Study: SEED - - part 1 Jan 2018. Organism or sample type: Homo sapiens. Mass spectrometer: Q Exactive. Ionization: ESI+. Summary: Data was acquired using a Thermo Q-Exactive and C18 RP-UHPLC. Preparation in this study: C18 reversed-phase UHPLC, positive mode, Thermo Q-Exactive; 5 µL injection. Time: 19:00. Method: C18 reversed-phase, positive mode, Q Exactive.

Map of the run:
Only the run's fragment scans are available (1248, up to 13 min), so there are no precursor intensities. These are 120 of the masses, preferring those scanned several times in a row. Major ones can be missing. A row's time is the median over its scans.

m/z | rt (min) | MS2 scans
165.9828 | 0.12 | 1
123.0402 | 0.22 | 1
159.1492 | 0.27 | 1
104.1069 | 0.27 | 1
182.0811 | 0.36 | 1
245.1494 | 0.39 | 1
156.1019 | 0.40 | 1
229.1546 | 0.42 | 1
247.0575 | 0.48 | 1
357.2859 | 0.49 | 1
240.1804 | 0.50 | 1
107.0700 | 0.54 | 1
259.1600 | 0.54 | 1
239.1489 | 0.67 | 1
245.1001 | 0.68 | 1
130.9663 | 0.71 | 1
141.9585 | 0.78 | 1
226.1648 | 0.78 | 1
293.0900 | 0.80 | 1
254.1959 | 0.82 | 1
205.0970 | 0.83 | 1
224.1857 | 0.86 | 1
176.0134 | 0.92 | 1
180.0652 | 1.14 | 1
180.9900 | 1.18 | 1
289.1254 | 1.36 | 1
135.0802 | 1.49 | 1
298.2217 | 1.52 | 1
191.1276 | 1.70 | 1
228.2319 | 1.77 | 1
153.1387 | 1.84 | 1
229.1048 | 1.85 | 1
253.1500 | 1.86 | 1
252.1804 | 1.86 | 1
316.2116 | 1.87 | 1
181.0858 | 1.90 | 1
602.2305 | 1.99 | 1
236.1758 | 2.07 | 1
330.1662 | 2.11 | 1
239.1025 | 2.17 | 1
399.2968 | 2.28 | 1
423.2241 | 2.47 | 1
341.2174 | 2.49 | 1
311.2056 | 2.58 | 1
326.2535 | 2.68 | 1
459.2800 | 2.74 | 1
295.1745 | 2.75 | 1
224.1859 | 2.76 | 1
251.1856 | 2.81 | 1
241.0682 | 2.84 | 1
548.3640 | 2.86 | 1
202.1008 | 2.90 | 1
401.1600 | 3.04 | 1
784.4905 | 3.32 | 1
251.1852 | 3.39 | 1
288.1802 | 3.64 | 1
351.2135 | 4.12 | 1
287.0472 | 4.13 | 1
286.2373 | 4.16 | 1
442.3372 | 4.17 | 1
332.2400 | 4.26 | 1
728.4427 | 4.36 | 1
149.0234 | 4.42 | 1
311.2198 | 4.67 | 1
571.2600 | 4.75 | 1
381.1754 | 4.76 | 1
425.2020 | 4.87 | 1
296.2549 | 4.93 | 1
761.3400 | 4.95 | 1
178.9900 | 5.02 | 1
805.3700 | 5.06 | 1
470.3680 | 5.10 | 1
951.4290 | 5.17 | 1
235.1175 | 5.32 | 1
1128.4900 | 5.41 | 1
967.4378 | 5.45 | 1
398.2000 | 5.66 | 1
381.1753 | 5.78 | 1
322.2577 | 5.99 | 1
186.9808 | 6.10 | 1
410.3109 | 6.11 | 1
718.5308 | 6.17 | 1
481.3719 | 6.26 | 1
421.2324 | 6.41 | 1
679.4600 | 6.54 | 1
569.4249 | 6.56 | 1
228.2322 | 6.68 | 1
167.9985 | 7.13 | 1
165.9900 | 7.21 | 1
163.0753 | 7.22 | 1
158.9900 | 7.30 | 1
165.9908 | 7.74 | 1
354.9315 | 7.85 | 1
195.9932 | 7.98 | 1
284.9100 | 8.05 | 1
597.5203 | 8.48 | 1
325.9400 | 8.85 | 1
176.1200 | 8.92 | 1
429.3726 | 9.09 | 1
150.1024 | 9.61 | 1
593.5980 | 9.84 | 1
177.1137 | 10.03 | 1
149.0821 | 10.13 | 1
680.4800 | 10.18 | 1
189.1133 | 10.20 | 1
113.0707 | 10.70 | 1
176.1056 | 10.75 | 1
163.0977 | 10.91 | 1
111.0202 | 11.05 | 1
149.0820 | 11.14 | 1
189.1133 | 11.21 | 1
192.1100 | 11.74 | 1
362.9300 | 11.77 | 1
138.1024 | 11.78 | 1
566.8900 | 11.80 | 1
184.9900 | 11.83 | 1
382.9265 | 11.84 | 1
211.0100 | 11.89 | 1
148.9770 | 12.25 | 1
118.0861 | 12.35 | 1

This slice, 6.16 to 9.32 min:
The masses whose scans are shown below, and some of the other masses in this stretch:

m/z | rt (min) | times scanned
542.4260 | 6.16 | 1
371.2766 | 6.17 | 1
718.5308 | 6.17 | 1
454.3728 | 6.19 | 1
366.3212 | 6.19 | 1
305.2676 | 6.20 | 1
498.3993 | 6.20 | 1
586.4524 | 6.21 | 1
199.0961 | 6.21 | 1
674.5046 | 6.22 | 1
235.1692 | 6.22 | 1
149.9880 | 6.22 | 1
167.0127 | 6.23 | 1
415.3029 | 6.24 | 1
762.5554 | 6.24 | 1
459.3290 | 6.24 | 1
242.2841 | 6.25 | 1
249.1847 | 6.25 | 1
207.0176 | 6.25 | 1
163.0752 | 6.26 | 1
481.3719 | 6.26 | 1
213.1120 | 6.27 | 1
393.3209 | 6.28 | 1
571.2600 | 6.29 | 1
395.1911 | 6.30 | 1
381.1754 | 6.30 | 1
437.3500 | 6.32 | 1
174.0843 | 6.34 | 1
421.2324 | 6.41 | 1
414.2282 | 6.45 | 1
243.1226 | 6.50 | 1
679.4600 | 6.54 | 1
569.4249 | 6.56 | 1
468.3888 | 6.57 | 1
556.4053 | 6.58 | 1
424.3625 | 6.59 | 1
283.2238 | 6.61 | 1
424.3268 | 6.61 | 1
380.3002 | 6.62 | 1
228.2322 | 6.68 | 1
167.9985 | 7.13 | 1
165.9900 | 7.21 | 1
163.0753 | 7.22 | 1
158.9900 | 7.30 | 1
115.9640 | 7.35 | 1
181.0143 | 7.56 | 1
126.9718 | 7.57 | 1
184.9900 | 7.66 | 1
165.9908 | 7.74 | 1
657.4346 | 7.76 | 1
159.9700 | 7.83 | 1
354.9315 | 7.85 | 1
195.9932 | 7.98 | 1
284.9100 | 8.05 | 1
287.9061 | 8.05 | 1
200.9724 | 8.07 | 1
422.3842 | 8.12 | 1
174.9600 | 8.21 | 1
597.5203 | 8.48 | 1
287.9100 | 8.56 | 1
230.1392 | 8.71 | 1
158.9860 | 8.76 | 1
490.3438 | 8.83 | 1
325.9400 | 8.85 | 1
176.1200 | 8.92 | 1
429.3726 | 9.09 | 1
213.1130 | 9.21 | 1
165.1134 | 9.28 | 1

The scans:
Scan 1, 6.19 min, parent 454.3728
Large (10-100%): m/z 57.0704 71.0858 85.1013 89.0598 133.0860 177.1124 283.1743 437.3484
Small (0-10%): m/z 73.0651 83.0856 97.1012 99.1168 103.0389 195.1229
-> Tentatively CCCCCCCCCCCOCCOCCOCCOCCOCCOCCO or a related isomer (C23H48O7, [M+NH4]+). Likely class: Organooxygen compounds.
Fragment ions: 57.0704: C4H9+; 71.0858: C5H11+; 73.0651: C4H9O+; 83.0856: C6H11+; 85.1013: C6H13+; 89.0598: C4H9O2+; 97.1012: C7H13+; 99.1168: C7H15+; 103.0389: C4H7O3+; 133.0860: C6H13O3+; 177.1124: C8H17O4+; 195.1229: C8H19O5+; 283.1743: C12H27O7+; 437.3484: C23H49O7+ (NH3 lost)

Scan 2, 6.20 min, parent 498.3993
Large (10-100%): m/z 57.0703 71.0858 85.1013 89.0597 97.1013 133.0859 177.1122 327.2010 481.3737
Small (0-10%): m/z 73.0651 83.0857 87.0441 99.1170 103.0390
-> Tentatively CCCCCCCCCCCOCCOCCOCCOCCOCCOCCOCCO or a related isomer (C25H52O8, [M+NH4]+). Likely class: Organooxygen compounds.
Fragment ions: 57.0703: C4H9+; 71.0858: C5H11+; 73.0651: C4H9O+; 83.0857: C6H11+; 85.1013: C6H13+; 87.0441: C4H7O2+; 89.0597: C4H9O2+; 97.1013: C7H13+; 99.1170: C7H15+; 103.0390: C4H7O3+; 133.0859: C6H13O3+; 177.1122: C8H17O4+; 327.2010: C14H31O8+; 481.3737: C25H53O8+ (NH3 lost)

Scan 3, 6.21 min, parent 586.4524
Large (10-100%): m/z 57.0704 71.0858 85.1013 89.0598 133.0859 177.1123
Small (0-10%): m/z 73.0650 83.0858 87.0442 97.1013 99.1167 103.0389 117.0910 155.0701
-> Tentatively CCCCCCCCCCCOCCOCCOCCOCCOCCOCCOCCOCCOCCO or a related isomer (C29H60O10, [M+NH4]+). Likely class: Organooxygen compounds.
Fragment ions: 57.0704: C4H9+; 71.0858: C5H11+; 73.0650: C4H9O+; 83.0858: C6H11+; 85.1013: C6H13+; 87.0442: C4H7O2+; 89.0598: C4H9O2+; 97.1013: C7H13+; 99.1167: C7H15+; 103.0389: C4H7O3+; 117.0910: C6H13O2+; 133.0859: C6H13O3+; 155.0701: C8H11O3+; 177.1123: C8H17O4+

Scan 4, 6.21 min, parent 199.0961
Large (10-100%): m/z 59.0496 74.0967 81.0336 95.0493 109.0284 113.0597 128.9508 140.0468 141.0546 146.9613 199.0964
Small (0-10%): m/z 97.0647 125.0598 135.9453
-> The ion is C10H15O4+.
Fragment ions: 59.0496: C3H7O+; 81.0336: C5H5O+; 95.0493: C6H7O+; 97.0647: C6H9O+; 109.0284: C6H5O2+ (C4H10O2 lost); 113.0597: C6H9O2+ (C4H6O2 lost); 125.0598: C7H9O2+ (C3H6O2 lost); 140.0468: C7H8O3+•; 141.0546: C7H9O3+ (C3H6O lost); 199.0964: C10H15O4+ (precursor)

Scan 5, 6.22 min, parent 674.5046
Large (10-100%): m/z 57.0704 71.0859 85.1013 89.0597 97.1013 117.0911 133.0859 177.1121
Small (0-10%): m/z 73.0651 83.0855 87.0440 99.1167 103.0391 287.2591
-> Tentatively CCCCCCCCCCCOCCOCCOCCOCCOCCOCCOCCOCCOCCOCCOCCO or a related isomer (C33H68O12, [M+NH4]+). Likely class: Organooxygen compounds.
Fragment ions: 57.0704: C4H9+; 71.0859: C5H11+; 73.0651: C4H9O+; 83.0855: C6H11+; 85.1013: C6H13+; 87.0440: C4H7O2+; 89.0597: C4H9O2+; 97.1013: C7H13+; 99.1167: C7H15+; 117.0911: C6H13O2+; 133.0859: C6H13O3+; 177.1121: C8H17O4+

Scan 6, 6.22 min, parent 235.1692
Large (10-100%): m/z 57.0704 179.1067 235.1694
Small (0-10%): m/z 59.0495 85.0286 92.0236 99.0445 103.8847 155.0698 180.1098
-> [M+H]+ of C15H22O2; best candidate, uncertain: 3,5-Ditert-butyl-4-hydroxybenzaldehyde, CC(C)(C)c1cc(C=O)cc(C(C)(C)C)c1O.
Fragment ions: 57.0704: C4H9+; 59.0495: C3H7O+; 85.0286: C4H5O2+; 179.1067: C11H15O2+ (C4H8 lost); 235.1694: C15H23O2+ (precursor)
Chance of each structure for C15H22O2 [M+H]+: 0.69 3,5-Ditert-butyl-4-hydroxybenzaldehyde, CC(C)(C)c1cc(C=O)cc(C(C)(C)C)c1O; 0.19 3,5-Di-tert-butylsalicylaldehyde, CC(C)(C)c1cc(C=O)c(O)c(C(C)(C)C)c1; 0.03 3,5-Di-tert-butylbenzoic acid, CC(C)(C)c1cc(C(=O)O)cc(C(C)(C)C)c1; 0.09 other

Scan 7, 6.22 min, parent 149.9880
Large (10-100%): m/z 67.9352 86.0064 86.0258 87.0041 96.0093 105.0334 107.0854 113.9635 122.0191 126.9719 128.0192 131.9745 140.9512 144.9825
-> Unassigned.

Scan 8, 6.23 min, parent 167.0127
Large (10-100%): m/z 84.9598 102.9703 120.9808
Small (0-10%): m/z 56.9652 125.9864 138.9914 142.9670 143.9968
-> Reads as inorganic or metal-containing ion.

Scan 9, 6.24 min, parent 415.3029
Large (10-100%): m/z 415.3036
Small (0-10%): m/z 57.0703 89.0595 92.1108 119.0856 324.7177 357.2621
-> Ion formula probably C21H44NaO6+.
Fragment ions: 57.0703: C4H9+; 119.0856: C9H11+; 415.3036: C21H44NaO6+ (precursor)
Chance of each structure for C21H44O6 [M+Na]+: 0.11 CCCCC(CC)C(OCCOCCOCC)OCCOCCOCCC; 0.89 other

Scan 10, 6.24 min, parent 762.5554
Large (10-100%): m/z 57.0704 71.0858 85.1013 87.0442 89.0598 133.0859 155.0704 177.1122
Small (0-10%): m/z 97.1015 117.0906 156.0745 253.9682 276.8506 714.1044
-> Likely formula C37H76O14 ([M+NH4]+, ion C37H80NO14+). Likely class: Organooxygen compounds.
Fragment ions: 57.0704: C4H9+; 71.0858: C5H11+; 85.1013: C6H13+; 87.0442: C4H7O2+; 89.0598: C4H9O2+; 97.1015: C7H13+; 117.0906: C6H13O2+; 133.0859: C6H13O3+; 155.0704: C8H11O3+; 177.1122: C8H17O4+
Chance of each structure for C37H76O14 [M+NH4]+: 0.48 CCCCCCCCCCCOCCOCCOCCOCCOCCOCCOCCOCCOCCOCCOCCOCCOCCO; 0.52 other

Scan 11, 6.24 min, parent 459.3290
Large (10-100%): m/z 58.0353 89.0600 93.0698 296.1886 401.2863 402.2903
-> Comes out with scan 1, and together they fit one molecule, C23H48O7, as [M+NH4]+ there and [M+Na]+ here. Tentatively CCCCCCCCCCCOCCOCCOCCOCCOCCOCCO or a related isomer (C23H48O7, [M+Na]+). Likely class: Organooxygen compounds. Another ion of the same compound would help confirm this.
Fragment ions: 89.0600: C4H9O2+; 93.0698: C7H9+; 401.2863: C20H42NaO6+ (C3H6O lost)

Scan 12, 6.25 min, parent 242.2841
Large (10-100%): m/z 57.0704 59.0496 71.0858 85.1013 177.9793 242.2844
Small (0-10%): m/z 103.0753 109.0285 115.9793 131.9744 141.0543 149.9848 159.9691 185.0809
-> The ion is C16H36N+. Likely class: Organonitrogen compounds. A better scan would help confirm this.
Fragment ions: 57.0704: C4H9+; 71.0858: C5H11+; 85.1013: C6H13+; 242.2844: C16H36N+ (precursor)

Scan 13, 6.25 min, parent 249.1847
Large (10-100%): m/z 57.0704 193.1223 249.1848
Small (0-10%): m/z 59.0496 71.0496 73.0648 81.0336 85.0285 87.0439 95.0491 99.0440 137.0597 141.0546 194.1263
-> Tentatively 3',5'-Bis(tert-butyl)-4'-hydroxyacetophenone, CC(=O)c1cc(C(C)(C)C)c(O)c(C(C)(C)C)c1 or a related isomer (C16H24O2, [M+H]+).
Fragment ions: 57.0704: C4H9+; 59.0496: C3H7O+; 73.0648: C4H9O+; 81.0336: C5H5O+; 85.0285: C4H5O2+; 87.0439: C4H7O2+; 95.0491: C6H7O+; 99.0440: C5H7O2+; 137.0597: C8H9O2+; 193.1223: C12H17O2+ (C4H8 lost); 249.1848: C16H25O2+ (precursor)
Chance of each structure for C16H24O2 [M+H]+: 0.42 3',5'-Bis(tert-butyl)-4'-hydroxyacetophenone, CC(=O)c1cc(C(C)(C)C)c(O)c(C(C)(C)C)c1; 0.58 other

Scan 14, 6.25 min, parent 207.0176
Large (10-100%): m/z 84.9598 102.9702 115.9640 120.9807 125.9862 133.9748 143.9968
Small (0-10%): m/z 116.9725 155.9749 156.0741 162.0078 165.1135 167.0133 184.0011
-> Reads as inorganic or metal-containing ion.

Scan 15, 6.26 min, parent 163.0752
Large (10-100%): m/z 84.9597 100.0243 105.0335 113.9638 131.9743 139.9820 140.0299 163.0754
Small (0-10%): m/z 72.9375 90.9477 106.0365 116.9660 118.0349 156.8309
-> The ion is C10H11O2+.

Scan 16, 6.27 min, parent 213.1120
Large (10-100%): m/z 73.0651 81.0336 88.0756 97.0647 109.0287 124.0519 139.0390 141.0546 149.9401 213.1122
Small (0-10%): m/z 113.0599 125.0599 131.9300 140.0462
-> Likely formula C11H16O4 ([M+H]+, ion C11H17O4+).
Fragment ions: 73.0651: C4H9O+; 81.0336: C5H5O+; 97.0647: C6H9O+; 109.0287: C6H5O2+; 113.0599: C6H9O2+; 124.0519: C7H8O2+•; 125.0599: C7H9O2+ (C4H8O2 lost); 139.0390: C7H7O3+ (C4H10O lost); 141.0546: C7H9O3+ (C4H8O lost); 213.1122: C11H17O4+ (precursor)

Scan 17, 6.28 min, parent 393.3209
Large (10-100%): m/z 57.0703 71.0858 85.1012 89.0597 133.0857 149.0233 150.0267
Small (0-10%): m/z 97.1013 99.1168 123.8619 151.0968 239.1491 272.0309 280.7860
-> Tentatively 2-[2-[2-[2-(2-undecoxyethoxy)ethoxy]ethoxy]ethoxy]ethanol, CCCCCCCCCCCOCCOCCOCCOCCOCCO or a related isomer (C21H44O6, [M+H]+). Likely class: Organooxygen compounds.
Fragment ions: 57.0703: C4H9+; 71.0858: C5H11+; 85.1012: C6H13+; 97.1013: C7H13+; 99.1168: C7H15+; 239.1491: C10H23O6+

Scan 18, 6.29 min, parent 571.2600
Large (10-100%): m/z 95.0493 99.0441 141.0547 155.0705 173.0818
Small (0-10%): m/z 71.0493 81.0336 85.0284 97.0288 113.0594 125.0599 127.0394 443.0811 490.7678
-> Likely formula C24H42O15 ([M+H]+, ion C24H43O15+).
Fragment ions: 71.0493: C4H7O+; 81.0336: C5H5O+; 85.0284: C4H5O2+; 95.0493: C6H7O+; 97.0288: C5H5O2+; 99.0441: C5H7O2+; 113.0594: C6H9O2+; 125.0599: C7H9O2+; 127.0394: C6H7O3+; 141.0547: C7H9O3+; 155.0705: C8H11O3+; 173.0818: C8H13O4+
Chance of each structure for C24H44O16 [M+H-H2O]+: 0.14 COCC1OC(OC2C(COC)OC(OC3C(COC)OC(O)C(OC)C3O)C(OC)C2O)C(OC)C(O)C1O; 0.06 COCC1OC(OC2C(COC)OC(OC3C(COC)OC(O)C(O)C3OC)C(O)C2OC)C(O)C(OC)C1O; 0.04 COC1C(O)OC(CO)C(OC2OC(CO)C(OC3OC(CO)C(O)C(OC)C3OC)C(OC)C2OC)C1OC; 0.76 other

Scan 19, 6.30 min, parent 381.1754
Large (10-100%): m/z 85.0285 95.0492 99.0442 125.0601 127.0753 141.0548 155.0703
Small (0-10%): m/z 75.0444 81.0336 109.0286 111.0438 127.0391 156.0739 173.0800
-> The ion is C16H29O10+.
Fragment ions: 75.0444: C3H7O2+; 85.0285: C4H5O2+; 95.0492: C6H7O+; 99.0442: C5H7O2+; 109.0286: C6H5O2+; 125.0601: C7H9O2+; 127.0391: C6H7O3+; 127.0753: C7H11O2+; 141.0548: C7H9O3+; 155.0703: C8H11O3+; 173.0800: C8H13O4+

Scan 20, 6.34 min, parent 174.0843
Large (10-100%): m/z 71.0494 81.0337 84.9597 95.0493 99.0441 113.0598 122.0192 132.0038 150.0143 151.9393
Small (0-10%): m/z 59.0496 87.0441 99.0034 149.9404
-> Not annotated.

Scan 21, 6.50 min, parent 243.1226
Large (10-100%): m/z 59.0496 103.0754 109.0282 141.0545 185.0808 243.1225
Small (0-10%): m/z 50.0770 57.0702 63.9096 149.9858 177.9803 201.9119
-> The ion is C12H19O5+.
Fragment ions: 57.0702: C4H9+; 59.0496: C3H7O+; 103.0754: C5H11O2+; 109.0282: C6H5O2+; 141.0545: C7H9O3+; 185.0808: C9H13O4+ (C3H6O lost); 243.1225: C12H19O5+ (precursor)

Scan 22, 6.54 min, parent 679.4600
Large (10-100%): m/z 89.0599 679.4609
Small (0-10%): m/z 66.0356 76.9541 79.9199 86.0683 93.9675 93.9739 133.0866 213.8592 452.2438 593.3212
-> The ion is C33H68NaO12+. Another ion of the same compound would help confirm this.

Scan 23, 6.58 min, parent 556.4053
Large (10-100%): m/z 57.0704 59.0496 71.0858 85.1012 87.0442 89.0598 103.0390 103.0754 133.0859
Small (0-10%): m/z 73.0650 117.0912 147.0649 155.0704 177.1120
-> [M+NH4]+ of C27H54O10; probably CCCCCCCCCCCOCCOCCOCCOCCOCCOCCOCCOCC(=O)O or a near isomer. Likely class: Carboxylic acids and derivatives.
Fragment ions: 57.0704: C4H9+; 59.0496: C3H7O+; 71.0858: C5H11+; 73.0650: C4H9O+; 85.1012: C6H13+; 87.0442: C4H7O2+; 89.0598: C4H9O2+; 103.0390: C4H7O3+; 103.0754: C5H11O2+; 117.0912: C6H13O2+; 133.0859: C6H13O3+; 147.0649: C6H11O4+; 155.0704: C8H11O3+; 177.1120: C8H17O4+

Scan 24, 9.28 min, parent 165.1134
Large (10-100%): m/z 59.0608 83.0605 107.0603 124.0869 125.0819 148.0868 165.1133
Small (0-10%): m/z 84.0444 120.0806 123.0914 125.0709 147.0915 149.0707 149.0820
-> The ion is C8H13N4+.
Fragment ions: 59.0608: C2H7N2+; 83.0605: C4H7N2+ (C4H6N2 lost); 107.0603: C6H7N2+ (C2H6N2 lost); 123.0914: C7H11N2+ (CH2N2 lost); 124.0869: C6H10N3+ (C2H3N lost); 125.0819: C5H9N4+ (C3H4 lost); 148.0868: C8H10N3+ (NH3 lost); 149.0820: C7H9N4+ (CH4 lost); 165.1133: C8H13N4+ (precursor)

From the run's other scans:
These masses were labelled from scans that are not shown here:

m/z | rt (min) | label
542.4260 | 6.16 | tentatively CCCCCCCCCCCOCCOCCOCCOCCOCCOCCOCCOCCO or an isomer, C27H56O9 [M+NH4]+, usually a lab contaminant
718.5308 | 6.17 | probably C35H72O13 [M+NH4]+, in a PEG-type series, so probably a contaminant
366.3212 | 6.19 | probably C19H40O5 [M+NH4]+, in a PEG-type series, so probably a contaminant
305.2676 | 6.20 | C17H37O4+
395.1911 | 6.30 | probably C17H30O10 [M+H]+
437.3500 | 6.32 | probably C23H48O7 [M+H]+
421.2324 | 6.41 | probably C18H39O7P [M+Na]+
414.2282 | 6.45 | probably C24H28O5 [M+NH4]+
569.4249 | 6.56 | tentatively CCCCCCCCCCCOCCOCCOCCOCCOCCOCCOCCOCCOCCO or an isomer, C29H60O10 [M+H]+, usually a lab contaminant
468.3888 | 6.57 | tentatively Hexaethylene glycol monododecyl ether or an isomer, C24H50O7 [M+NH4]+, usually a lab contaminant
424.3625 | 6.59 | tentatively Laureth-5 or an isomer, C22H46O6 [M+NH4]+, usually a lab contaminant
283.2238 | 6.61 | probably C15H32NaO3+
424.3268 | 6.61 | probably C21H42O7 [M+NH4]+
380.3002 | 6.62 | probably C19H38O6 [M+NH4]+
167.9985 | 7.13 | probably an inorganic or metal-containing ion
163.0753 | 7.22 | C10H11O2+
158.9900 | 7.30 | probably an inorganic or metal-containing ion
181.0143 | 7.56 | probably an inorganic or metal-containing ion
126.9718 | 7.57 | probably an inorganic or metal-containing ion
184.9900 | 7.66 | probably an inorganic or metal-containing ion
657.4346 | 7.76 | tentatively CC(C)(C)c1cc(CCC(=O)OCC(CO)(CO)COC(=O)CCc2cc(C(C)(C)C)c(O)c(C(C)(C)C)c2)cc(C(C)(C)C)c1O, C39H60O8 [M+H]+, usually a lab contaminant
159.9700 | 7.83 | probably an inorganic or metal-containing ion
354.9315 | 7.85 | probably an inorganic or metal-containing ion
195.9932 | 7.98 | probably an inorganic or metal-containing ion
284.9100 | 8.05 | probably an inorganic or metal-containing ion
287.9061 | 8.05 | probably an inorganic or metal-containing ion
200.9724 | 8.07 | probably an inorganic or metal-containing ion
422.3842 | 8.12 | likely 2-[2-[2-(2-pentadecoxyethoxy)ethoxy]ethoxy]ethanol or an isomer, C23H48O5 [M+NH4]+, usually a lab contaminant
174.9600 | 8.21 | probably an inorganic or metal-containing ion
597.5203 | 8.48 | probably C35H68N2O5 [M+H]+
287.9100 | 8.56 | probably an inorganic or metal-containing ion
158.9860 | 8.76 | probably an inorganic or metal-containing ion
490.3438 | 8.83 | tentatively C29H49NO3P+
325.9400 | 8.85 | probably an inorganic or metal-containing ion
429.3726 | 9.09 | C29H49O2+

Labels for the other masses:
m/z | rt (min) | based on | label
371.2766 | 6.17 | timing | probably [M+Na]+ of the molecule that gives 366.3212 (C19H40O5), in a PEG-type series, so probably a contaminant
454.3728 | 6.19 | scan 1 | tentatively CCCCCCCCCCCOCCOCCOCCOCCOCCOCCO or an isomer, C23H48O7 [M+NH4]+, usually a lab contaminant
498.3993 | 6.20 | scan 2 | tentatively CCCCCCCCCCCOCCOCCOCCOCCOCCOCCOCCO or an isomer, C25H52O8 [M+NH4]+, usually a lab contaminant
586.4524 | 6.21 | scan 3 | tentatively CCCCCCCCCCCOCCOCCOCCOCCOCCOCCOCCOCCOCCO or an isomer, C29H60O10 [M+NH4]+, usually a lab contaminant
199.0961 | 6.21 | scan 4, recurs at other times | C10H15O4+ (perhaps background, or a peak's tail)
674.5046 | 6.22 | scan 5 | tentatively CCCCCCCCCCCOCCOCCOCCOCCOCCOCCOCCOCCOCCOCCOCCO or an isomer, C33H68O12 [M+NH4]+, usually a lab contaminant
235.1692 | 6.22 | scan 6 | tentatively 3,5-Ditert-butyl-4-hydroxybenzaldehyde, C15H22O2 [M+H]+, usually a lab contaminant
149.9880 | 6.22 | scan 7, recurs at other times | unknown (perhaps background, or a peak's tail)
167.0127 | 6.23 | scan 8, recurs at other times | probably an inorganic or metal-containing ion (perhaps background, or a peak's tail)
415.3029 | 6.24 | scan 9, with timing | probably [M+Na]+ of the molecule that gives 393.3209 (C21H44O6), usually a lab contaminant
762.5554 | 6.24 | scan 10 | probably C37H76O14 [M+NH4]+, in a PEG-type series, so probably a contaminant
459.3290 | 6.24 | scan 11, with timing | probably [M+Na]+ of the molecule that gives 454.3728 (tentatively CCCCCCCCCCCOCCOCCOCCOCCOCCOCCO or an isomer), usually a lab contaminant
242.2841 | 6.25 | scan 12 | probably C16H36N+
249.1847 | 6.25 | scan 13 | tentatively 3',5'-Bis(tert-butyl)-4'-hydroxyacetophenone or an isomer, C16H24O2 [M+H]+, usually a lab contaminant
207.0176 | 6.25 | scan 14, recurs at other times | probably an inorganic or metal-containing ion (perhaps background, or a peak's tail)
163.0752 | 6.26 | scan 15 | probably C10H11O2+
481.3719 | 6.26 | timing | probably [M+H]+ of the molecule that gives 498.3993 (tentatively CCCCCCCCCCCOCCOCCOCCOCCOCCOCCOCCO or an isomer), usually a lab contaminant
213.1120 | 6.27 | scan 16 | probably C11H16O4 [M+H]+
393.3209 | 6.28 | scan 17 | tentatively 2-[2-[2-[2-(2-undecoxyethoxy)ethoxy]ethoxy]ethoxy]ethanol or an isomer, C21H44O6 [M+H]+, usually a lab contaminant
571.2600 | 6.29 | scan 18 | probably C24H42O15 [M+H]+
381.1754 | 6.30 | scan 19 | C16H29O10+
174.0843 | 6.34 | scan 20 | unknown
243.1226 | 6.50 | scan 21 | C12H19O5+
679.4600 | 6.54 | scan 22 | probably C33H68NaO12+
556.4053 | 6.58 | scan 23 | likely CCCCCCCCCCCOCCOCCOCCOCCOCCOCCOCCOCC(=O)O or an isomer, C27H54O10 [M+NH4]+, usually a lab contaminant
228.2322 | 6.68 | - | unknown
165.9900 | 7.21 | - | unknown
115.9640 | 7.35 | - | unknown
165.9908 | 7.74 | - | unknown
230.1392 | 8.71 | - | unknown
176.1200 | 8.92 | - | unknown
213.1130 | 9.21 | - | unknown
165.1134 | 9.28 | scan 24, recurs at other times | C8H13N4+ (perhaps background, or a peak's tail)

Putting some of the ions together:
- At 6.19 min, 2 masses probably come from one molecule, tentatively CCCCCCCCCCCOCCOCCOCCOCCOCCOCCO or an isomer (C23H48O7), usually a lab contaminant: 454.3728 [M+NH4]+ and 459.3290 [M+Na]+.
- At 6.19 min, 2 masses probably come from one molecule, C19H40O5, in a PEG-type series, so probably a contaminant: 366.3212 [M+NH4]+ and 371.2766 [M+Na]+.
- At 6.20 min, 2 masses probably come from one molecule, tentatively CCCCCCCCCCCOCCOCCOCCOCCOCCOCCOCCO or an isomer (C25H52O8), usually a lab contaminant: 498.3993 [M+NH4]+ and 481.3719 [M+H]+.
- At 6.28 min, 2 masses probably come from one molecule, tentatively 2-[2-[2-[2-(2-undecoxyethoxy)ethoxy]ethoxy]ethoxy]ethanol or an isomer (C21H44O6), usually a lab contaminant: 393.3209 [M+H]+ and 415.3029 [M+Na]+.